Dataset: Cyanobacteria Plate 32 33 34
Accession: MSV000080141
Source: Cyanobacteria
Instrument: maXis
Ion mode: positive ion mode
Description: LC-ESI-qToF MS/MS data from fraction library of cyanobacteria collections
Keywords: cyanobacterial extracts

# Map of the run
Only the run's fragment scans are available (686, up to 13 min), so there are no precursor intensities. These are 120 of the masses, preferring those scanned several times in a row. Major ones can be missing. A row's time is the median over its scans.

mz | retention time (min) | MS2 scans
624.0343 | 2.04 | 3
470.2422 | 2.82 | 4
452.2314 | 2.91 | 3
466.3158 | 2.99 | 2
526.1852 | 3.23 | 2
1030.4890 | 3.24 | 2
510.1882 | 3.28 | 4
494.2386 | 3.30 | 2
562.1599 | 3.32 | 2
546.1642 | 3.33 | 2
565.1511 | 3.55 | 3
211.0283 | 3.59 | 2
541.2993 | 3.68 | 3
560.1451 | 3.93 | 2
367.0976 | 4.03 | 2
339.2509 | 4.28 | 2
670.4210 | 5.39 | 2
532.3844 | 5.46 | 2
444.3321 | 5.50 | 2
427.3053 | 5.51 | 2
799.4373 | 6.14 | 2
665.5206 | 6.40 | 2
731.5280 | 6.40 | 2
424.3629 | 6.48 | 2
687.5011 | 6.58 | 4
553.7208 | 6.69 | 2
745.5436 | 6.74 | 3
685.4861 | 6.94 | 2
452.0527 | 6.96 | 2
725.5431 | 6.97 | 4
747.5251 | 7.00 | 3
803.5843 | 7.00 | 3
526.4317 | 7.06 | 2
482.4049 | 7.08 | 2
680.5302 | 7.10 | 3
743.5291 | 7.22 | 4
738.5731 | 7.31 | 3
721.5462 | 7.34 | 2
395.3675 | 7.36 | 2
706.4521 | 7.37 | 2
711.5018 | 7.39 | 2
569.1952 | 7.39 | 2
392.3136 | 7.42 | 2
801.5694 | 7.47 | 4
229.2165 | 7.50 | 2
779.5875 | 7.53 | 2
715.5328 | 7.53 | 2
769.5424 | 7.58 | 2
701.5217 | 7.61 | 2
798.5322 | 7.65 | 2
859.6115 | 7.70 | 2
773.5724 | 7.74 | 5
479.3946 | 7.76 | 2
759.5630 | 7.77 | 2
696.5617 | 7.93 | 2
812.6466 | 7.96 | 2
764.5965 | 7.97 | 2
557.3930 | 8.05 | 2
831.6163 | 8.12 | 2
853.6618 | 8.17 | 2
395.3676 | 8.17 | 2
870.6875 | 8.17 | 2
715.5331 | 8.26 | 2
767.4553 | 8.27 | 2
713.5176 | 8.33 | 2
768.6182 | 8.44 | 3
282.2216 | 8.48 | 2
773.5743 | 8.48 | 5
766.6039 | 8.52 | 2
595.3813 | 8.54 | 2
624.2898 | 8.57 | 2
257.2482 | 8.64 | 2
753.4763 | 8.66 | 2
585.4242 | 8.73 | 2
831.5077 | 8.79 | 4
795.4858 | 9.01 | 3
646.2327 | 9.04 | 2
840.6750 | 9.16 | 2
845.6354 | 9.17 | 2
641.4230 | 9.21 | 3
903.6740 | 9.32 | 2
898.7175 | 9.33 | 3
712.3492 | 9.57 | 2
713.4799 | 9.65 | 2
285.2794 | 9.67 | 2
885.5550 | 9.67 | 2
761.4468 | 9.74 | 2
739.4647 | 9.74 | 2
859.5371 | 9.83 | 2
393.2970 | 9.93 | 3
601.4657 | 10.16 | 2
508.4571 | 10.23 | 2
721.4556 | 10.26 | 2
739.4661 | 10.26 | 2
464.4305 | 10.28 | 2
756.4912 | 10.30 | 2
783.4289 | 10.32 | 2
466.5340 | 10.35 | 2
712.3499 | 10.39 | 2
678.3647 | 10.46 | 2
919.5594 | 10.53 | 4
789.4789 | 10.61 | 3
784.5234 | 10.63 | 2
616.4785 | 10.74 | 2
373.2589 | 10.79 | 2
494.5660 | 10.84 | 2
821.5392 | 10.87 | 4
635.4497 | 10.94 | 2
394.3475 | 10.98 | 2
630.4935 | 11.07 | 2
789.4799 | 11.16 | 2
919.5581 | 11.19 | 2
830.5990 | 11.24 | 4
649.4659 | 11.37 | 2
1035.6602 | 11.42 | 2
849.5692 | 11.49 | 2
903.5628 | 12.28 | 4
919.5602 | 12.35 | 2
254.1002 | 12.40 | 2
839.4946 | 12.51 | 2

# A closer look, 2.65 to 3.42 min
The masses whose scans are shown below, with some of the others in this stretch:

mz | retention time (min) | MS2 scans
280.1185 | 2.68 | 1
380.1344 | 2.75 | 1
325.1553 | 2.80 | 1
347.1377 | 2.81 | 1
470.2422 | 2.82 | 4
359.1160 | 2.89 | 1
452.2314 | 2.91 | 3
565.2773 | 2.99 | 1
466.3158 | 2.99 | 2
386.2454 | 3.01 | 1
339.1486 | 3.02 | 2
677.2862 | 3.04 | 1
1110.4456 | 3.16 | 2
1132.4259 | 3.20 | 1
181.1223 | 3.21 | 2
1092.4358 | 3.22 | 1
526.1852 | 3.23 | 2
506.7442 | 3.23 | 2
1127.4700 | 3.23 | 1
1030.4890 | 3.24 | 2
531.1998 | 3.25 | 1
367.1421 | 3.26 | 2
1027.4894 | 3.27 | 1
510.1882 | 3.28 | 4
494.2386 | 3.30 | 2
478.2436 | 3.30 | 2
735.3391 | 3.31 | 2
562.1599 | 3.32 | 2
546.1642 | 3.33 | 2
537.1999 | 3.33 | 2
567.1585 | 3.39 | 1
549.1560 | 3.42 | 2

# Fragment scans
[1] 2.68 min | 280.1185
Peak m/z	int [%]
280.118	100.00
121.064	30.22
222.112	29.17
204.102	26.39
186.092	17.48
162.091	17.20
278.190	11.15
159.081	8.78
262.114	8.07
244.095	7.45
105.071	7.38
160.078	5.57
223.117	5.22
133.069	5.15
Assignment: Ion formula probably C14H18NO5+. Confidence 0.64.
Chance of each structure for C14H17NO5 [M+H]+:
  35% C=C1C(O)C2(C(=O)N1OC)C(=CCC)C=CC(=O)C2O
  6% COC(=O)C1CN(C(=O)O)CC1c1ccc(OC)cc1
  59% none of these
Peak formulas, by exact mass:
  121.064 C8H9O+
  159.081 C11H11O+
  162.091 C10H12NO+
  186.092 C12H12NO+
  204.102 C12H14NO2+
  222.112 C12H16NO3+
  280.118 C14H18NO5+ precursor

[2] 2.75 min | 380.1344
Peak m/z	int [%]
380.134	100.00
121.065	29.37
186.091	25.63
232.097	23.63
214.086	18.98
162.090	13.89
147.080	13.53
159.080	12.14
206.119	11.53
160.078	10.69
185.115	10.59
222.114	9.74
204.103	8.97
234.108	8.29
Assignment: Precursor loses C6H8O6 to 204.103.

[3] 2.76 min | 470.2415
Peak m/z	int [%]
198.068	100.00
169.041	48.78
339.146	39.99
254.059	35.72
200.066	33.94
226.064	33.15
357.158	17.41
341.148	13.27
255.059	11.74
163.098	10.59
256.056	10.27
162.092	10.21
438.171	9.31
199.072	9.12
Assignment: Ion C23H37ClN3O5+, likely [M+H]+ of C23H36ClN3O5; structure open. Confidence 0.81.
Peak formulas, by exact mass:
  163.098 C10H13NO+•
  169.041 C9H10ClO+
  198.068 C10H13ClNO+
  200.066 C7H10N3O4+
  339.146 C17H24ClN2O3+
  357.158 C17H26ClN2O4+

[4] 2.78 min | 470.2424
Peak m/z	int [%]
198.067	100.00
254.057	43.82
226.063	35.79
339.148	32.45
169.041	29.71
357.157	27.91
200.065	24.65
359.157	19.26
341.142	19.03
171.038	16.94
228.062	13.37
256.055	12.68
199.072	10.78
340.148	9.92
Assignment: Ion C23H37ClN3O5+, likely [M+H]+ of C23H36ClN3O5; structure open. Confidence 0.81.
Peak formulas, by exact mass:
  169.041 C9H10ClO+
  226.063 C11H13ClNO2+
  339.148 C17H24ClN2O3+
  341.142 C20H22ClN2O+
  357.157 C17H26ClN2O4+

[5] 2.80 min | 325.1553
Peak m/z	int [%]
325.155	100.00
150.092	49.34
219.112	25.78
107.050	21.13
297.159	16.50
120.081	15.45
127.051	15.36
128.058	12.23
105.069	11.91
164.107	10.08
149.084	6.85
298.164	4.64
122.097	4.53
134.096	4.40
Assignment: Ion C19H21N2O3+, likely [M+H]+ of C19H20N2O3; structure open. A better scan would help confirm this. Confidence 0.87.
Chance of each structure for C19H20N2O3 [M+H]+:
  11% Cyclo(Phenylalanyl-N-methyltyrosyl), CN1C(=O)C(Cc2ccccc2)NC(=O)C1Cc1ccc(O)cc1
  89% none of these
Peak formulas, by exact mass:
  105.069 C8H9+
  107.050 C7H7O+
  120.081 C8H10N+
  122.097 C8H12N+
  127.051 C5H7N2O2+
  134.096 C9H12N+
  149.084 C9H11NO+•
  150.092 C9H12NO+
  164.107 C10H14NO+
  219.112 C12H15N2O2+
  297.159 C18H21N2O2+
  325.155 C19H21N2O3+ precursor

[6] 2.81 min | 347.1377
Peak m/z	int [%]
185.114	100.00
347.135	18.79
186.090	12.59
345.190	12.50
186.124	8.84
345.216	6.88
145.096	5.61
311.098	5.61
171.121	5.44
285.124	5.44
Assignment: Elutes with scan 5, and together they fit one molecule, C19H20N2O3, as [M+H]+ there and [M+Na]+ here. The ion is then C19H20N2NaO3+.

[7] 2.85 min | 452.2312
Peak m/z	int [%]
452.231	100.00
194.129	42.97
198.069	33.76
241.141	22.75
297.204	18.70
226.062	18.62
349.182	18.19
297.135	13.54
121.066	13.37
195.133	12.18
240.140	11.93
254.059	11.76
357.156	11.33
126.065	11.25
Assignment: Ion formula probably C23H35ClN3O4+. This ion alone may not settle the call. Confidence 0.79.
Peak formulas, by exact mass:
  126.065 C5H8N3O+
  194.129 C10H16N3O+
  198.069 C10H13ClNO+
  240.140 C16H18NO+
  241.141 C11H19N3O3+•
  254.059 C12H13ClNO3+
  297.135 C15H22ClN2O2+
  297.204 C15H27N3O3+•
  349.182 C20H28ClNO2+•
  357.156 C17H26ClN2O4+

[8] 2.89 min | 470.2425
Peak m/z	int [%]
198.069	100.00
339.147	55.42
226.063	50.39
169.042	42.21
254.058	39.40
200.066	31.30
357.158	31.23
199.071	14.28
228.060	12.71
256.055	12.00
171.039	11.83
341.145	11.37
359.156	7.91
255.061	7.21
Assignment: Ion C23H37ClN3O5+, likely [M+H]+ of C23H36ClN3O5; structure open. Confidence 0.82.
Peak formulas, by exact mass:
  169.042 C9H10ClO+
  198.069 C10H13ClNO+
  200.066 C7H10N3O4+
  226.063 C11H13ClNO2+
  228.060 C8H10N3O5+
  339.147 C17H24ClN2O3+
  357.158 C17H26ClN2O4+

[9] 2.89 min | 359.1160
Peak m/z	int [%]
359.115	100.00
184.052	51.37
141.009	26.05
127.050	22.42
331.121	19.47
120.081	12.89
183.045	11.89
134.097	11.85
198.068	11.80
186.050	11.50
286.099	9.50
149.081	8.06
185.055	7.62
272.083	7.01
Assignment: Ion formula probably C19H20ClN2O3+. Confidence 0.65.
Peak formulas, by exact mass:
  120.081 C8H10N+
  127.050 C5H7N2O2+
  134.097 C9H12N+
  141.009 C7H6ClO+
  183.045 C12H7O2+
  184.052 C9H11ClNO+
  198.068 C10H13ClNO+
  272.083 C16H15ClNO+
  286.099 C17H17ClNO+
  331.121 C18H20ClN2O2+
  359.115 C19H20ClN2O3+ precursor

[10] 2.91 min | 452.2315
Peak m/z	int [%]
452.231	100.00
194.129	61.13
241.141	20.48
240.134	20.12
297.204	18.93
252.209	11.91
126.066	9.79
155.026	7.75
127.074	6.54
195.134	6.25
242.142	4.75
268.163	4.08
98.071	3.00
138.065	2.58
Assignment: Ion formula probably C23H35ClN3O4+. This ion alone may not settle the call. Confidence 0.78.
Peak formulas, by exact mass:
  98.071 C4H8N3+
  126.066 C5H8N3O+
  138.065 C6H8N3O+
  155.026 C8H8ClO+
  241.141 C11H19N3O3+•
  452.231 C23H35ClN3O4+ precursor

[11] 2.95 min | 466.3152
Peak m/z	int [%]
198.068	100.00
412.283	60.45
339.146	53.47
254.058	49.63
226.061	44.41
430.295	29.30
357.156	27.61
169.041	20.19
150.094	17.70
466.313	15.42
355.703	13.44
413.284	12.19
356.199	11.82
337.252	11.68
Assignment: Likely glycocholic acid, CC(CCC(=O)NCC(=O)O)C1CCC2C3C(O)CC4CC(O)CCC4(C)C3CC(O)C12C (C26H43NO6, [M+H]+). A better scan would help confirm this. Confidence 0.78.
Chance of each structure for C26H43NO6 [M+H]+:
  78% glycocholic acid, CC(CCC(=O)NCC(=O)O)C1CCC2C3C(O)CC4CC(O)CCC4(C)C3CC(O)C12C
  22% none of these
Peak formulas, by exact mass:
  198.068 C13H10O2+•
  226.061 C14H10O3+•
  337.252 C24H33O+
  412.283 C26H38NO3+
  430.295 C26H40NO4+
  466.313 C26H44NO6+ precursor

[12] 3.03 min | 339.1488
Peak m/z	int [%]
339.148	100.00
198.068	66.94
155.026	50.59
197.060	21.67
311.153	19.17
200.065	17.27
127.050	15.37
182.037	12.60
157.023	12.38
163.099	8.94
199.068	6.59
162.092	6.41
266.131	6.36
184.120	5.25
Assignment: Precursor loses CO to 311.153. Candidate ion formulas, none certain: C15H23N4O3S+, score 0.11.

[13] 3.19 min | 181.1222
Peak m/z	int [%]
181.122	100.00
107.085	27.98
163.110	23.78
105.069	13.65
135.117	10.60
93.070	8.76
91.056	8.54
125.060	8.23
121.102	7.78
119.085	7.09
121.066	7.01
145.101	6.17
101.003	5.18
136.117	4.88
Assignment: Likely Dihydroactinidiolide, CC1(C)CCCC2(C)OC(=O)C=C12 (C11H16O2, [M+H]+). Confidence 0.79.
Chance of each structure for C11H16O2 [M+H]+:
  79% Dihydroactinidiolide, CC1(C)CCCC2(C)OC(=O)C=C12
  21% none of these
Peak formulas, by exact mass:
  93.070 C7H9+
  105.069 C8H9+
  107.085 C8H11+
  119.085 C9H11+
  121.102 C9H13+
  125.060 C7H9O2+
  135.117 C10H15+
  145.101 C11H13+
  181.122 C11H17O2+ precursor

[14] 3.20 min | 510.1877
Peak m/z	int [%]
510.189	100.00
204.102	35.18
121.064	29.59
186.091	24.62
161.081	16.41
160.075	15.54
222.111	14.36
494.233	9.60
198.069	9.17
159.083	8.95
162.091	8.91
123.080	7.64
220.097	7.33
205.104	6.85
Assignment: Unknown.

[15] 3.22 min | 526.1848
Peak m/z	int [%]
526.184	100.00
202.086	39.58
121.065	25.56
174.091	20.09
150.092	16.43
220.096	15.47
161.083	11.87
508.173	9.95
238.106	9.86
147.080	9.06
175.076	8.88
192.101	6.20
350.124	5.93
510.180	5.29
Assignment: Precursor loses H2O to 508.173. By mass alone: 150.092 C9H12NO+, 121.065 C8H9O+. Candidate ion formulas, none certain: C31H28NO7+, score 0.43; C29H29NNaO7+, score 0.31.

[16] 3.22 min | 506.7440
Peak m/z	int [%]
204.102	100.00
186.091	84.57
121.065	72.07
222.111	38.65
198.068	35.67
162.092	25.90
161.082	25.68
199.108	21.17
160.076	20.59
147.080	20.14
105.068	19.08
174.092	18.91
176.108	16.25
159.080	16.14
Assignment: Not annotated.

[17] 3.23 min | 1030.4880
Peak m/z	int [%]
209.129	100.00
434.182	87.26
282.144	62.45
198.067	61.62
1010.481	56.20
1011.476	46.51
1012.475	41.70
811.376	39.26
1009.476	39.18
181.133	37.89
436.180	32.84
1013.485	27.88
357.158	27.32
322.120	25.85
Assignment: Precursor loses H2O to 1012.475, HF to 1010.481.

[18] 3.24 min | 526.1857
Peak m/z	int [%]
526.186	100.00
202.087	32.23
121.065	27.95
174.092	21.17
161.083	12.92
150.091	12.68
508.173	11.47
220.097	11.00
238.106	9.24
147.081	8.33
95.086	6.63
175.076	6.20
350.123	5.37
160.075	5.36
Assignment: Precursor loses H2O to 508.173. Candidate ion formulas, none certain: C31H28NO7+, score 0.65; C29H29NNaO7+, score 0.11. If C31H28NO7+: assigned product ions: 508.173 C31H26NO6+, 350.123 C17H20NO7+, 238.106 C12H16NO4+, 220.097 C12H14NO3+, 202.087 C12H12NO2+, 175.076 C11H11O2+, 174.092 C11H12NO+, 160.075 C10H10NO+, 150.091 C9H12NO+, 147.081 C10H11O+, 121.065 C8H9O+, 95.086 C7H11+.

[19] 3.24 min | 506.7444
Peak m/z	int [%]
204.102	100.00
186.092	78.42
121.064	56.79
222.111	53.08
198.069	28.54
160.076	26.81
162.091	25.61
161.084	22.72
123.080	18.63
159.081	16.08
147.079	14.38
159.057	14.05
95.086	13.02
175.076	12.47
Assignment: By mass alone: 95.086 C7H11+.

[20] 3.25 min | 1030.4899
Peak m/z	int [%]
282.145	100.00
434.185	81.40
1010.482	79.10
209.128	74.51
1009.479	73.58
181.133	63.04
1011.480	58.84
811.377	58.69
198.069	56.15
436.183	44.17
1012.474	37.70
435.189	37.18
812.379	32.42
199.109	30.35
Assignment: Precursor loses H2O to 1012.474, HF to 1010.482.

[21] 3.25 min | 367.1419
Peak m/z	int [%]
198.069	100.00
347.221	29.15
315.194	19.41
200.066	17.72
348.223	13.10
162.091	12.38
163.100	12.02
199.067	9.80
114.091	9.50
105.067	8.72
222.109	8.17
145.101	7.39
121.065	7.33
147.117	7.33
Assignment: Ion formula probably C18H24ClN2O4+. Confidence 0.51.
Peak formulas, by exact mass:
  114.091 C6H12NO+
  121.065 C8H9O+
  145.101 C11H13+
  147.117 C11H15+
  162.091 C10H12NO+
  163.100 C7H16ClN2+
  198.069 C10H13ClNO+

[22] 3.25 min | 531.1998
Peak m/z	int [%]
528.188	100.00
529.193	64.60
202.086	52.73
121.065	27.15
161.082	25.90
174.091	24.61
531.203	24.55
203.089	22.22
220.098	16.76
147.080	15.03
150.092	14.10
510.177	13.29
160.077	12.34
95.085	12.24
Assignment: By mass alone: 121.065 C8H9O+, 95.085 C7H11+.

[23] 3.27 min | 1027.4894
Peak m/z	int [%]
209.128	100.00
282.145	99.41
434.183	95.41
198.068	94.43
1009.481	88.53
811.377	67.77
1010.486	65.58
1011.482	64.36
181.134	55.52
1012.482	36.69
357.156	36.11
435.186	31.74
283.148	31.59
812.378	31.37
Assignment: Precursor loses H2O to 1009.481.

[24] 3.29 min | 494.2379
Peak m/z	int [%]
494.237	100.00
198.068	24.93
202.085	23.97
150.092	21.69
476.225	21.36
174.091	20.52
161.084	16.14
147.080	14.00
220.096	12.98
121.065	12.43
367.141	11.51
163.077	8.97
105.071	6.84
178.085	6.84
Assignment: Ion formula probably C25H36NO9+. Confidence 0.81.
Peak formulas, by exact mass:
  121.065 C8H9O+
  147.080 C10H11O+
  150.092 C9H12NO+
  161.084 C10H11NO+•
  174.091 C11H12NO+
  178.085 C10H12NO2+
  198.068 C13H10O2+•
  202.085 C12H12NO2+
  220.096 C12H14NO3+
  367.141 C18H23O8+
  476.225 C25H34NO8+
  494.237 C25H36NO9+ precursor

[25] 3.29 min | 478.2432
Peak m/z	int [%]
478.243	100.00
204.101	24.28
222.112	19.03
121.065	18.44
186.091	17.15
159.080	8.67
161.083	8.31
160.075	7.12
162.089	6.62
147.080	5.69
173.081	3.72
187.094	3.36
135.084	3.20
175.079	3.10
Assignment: Ion formula probably C25H36NO8+. Confidence 0.58.
Peak formulas, by exact mass:
  121.065 C8H9O+
  147.080 C10H11O+
  159.080 C11H11O+
  160.075 C10H10NO+
  161.083 C10H11NO+•
  173.081 C8H13O4+
  186.091 C12H12NO+
  204.101 C12H14NO2+
  222.112 C12H16NO3+
  478.243 C25H36NO8+ precursor

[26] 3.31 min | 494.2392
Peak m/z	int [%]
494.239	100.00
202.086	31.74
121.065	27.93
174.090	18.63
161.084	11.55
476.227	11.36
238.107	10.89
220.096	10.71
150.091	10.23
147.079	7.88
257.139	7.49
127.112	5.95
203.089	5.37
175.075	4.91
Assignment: Ion formula probably C25H36NO9+. Confidence 0.81.
Peak formulas, by exact mass:
  121.065 C8H9O+
  127.112 C8H15O+
  147.079 C10H11O+
  150.091 C9H12NO+
  161.084 C10H11NO+•
  174.090 C11H12NO+
  175.075 C11H11O2+
  202.086 C12H12NO2+
  220.096 C12H14NO3+
  238.107 C12H16NO4+
  257.139 C13H21O5+
  476.227 C25H34NO8+
  494.239 C25H36NO9+ precursor

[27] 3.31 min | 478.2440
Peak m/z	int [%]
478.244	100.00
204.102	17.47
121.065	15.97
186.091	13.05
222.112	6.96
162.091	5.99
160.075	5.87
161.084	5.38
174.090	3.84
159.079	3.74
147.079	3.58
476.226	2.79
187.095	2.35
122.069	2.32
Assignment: Ion formula probably C25H36NO8+. Confidence 0.58.
Peak formulas, by exact mass:
  121.065 C8H9O+
  159.079 C11H11O+
  160.075 C10H10NO+
  161.084 C10H11NO+•
  162.091 C10H12NO+
  174.090 C11H12NO+
  186.091 C12H12NO+
  204.102 C12H14NO2+
  222.112 C12H16NO3+
  478.244 C25H36NO8+ precursor

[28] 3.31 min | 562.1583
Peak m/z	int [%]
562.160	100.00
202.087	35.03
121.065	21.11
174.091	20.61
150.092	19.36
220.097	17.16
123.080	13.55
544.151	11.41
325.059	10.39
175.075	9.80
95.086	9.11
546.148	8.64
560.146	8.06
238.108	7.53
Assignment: By mass alone: 150.092 C9H12NO+, 95.086 C7H11+. Candidate ion formulas, none certain: C23H32NO13S+, score 0.15; C30H25N3NaO7+, score 0.08.

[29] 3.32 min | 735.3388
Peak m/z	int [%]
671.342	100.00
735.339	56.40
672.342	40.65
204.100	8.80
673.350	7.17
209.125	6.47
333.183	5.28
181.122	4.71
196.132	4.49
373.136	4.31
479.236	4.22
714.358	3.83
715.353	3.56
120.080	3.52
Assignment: Ion C37H52N4NaO8S+, likely [M+Na]+ of C37H52N4O8S; structure open. This ion alone may not settle the call. Confidence 0.72.
Peak formulas, by exact mass:
  181.122 C11H17O2+
  196.132 C11H18NO2+
  204.100 C10H15NNaO2+
  673.350 C37H50N2NaO8+
  735.339 C37H52N4NaO8S+ precursor

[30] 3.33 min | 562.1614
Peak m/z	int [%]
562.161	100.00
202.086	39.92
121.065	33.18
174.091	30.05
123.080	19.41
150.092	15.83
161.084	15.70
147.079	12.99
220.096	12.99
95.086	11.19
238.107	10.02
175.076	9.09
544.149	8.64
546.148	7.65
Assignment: Precursor loses H2O to 544.149. By mass alone: 150.092 C9H12NO+, 121.065 C8H9O+, 95.086 C7H11+.

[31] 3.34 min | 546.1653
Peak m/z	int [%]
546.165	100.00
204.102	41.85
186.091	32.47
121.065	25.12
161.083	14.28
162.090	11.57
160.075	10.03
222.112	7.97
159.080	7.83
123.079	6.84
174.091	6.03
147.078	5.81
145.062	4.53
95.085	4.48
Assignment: By mass alone: 95.085 C7H11+.

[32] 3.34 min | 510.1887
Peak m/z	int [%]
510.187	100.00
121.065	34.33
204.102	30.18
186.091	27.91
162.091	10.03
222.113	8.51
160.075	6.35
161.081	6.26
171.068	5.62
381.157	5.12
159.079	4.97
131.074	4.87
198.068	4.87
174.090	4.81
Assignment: No annotation.

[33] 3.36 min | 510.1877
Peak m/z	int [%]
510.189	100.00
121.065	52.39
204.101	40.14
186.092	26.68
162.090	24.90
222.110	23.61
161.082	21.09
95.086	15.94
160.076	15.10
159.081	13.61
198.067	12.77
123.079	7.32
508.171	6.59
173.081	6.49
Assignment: By mass alone: 95.086 C7H11+.

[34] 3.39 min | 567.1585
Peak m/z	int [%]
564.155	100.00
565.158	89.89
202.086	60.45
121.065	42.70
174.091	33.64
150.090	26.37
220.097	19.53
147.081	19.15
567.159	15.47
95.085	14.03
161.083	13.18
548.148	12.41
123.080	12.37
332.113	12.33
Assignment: By mass alone: 95.085 C7H11+.

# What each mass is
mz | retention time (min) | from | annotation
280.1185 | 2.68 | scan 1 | tentatively C14H18NO5+
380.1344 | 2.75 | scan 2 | no label
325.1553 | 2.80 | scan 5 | probably C19H20N2O3 [M+H]+
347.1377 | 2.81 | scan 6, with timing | probably [M+Na]+ of the molecule that gives 325.1553 (C19H20N2O3)
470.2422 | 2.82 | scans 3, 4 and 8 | probably C23H36ClN3O5 [M+H]+
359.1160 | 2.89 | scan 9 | tentatively C19H20ClN2O3+
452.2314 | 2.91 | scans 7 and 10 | tentatively C23H35ClN3O4+
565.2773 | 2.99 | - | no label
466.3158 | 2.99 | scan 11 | likely glycocholic acid, C26H43NO6 [M+H]+
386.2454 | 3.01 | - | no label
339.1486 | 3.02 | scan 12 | no label
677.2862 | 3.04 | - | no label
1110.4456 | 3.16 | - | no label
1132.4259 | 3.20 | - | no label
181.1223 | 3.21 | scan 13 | likely Dihydroactinidiolide, C11H16O2 [M+H]+
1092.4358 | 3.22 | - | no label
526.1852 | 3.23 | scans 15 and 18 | no label
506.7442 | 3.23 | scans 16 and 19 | no label
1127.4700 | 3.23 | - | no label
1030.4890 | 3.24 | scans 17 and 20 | no label
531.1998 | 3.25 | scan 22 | no label
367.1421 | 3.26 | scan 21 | tentatively C18H24ClN2O4+
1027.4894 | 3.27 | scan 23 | no label
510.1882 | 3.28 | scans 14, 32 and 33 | no label
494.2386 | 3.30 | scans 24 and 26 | tentatively C25H36NO9+
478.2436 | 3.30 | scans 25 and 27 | tentatively C25H36NO8+
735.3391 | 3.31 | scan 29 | probably C37H52N4O8S [M+Na]+
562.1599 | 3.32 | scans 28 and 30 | no label
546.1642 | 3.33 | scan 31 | no label
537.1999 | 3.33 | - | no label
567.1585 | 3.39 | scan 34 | no label
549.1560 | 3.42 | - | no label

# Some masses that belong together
- At 2.80 min, 2 masses probably come from one molecule, C19H20N2O3: 325.1553 [M+H]+ and 347.1377 [M+Na]+.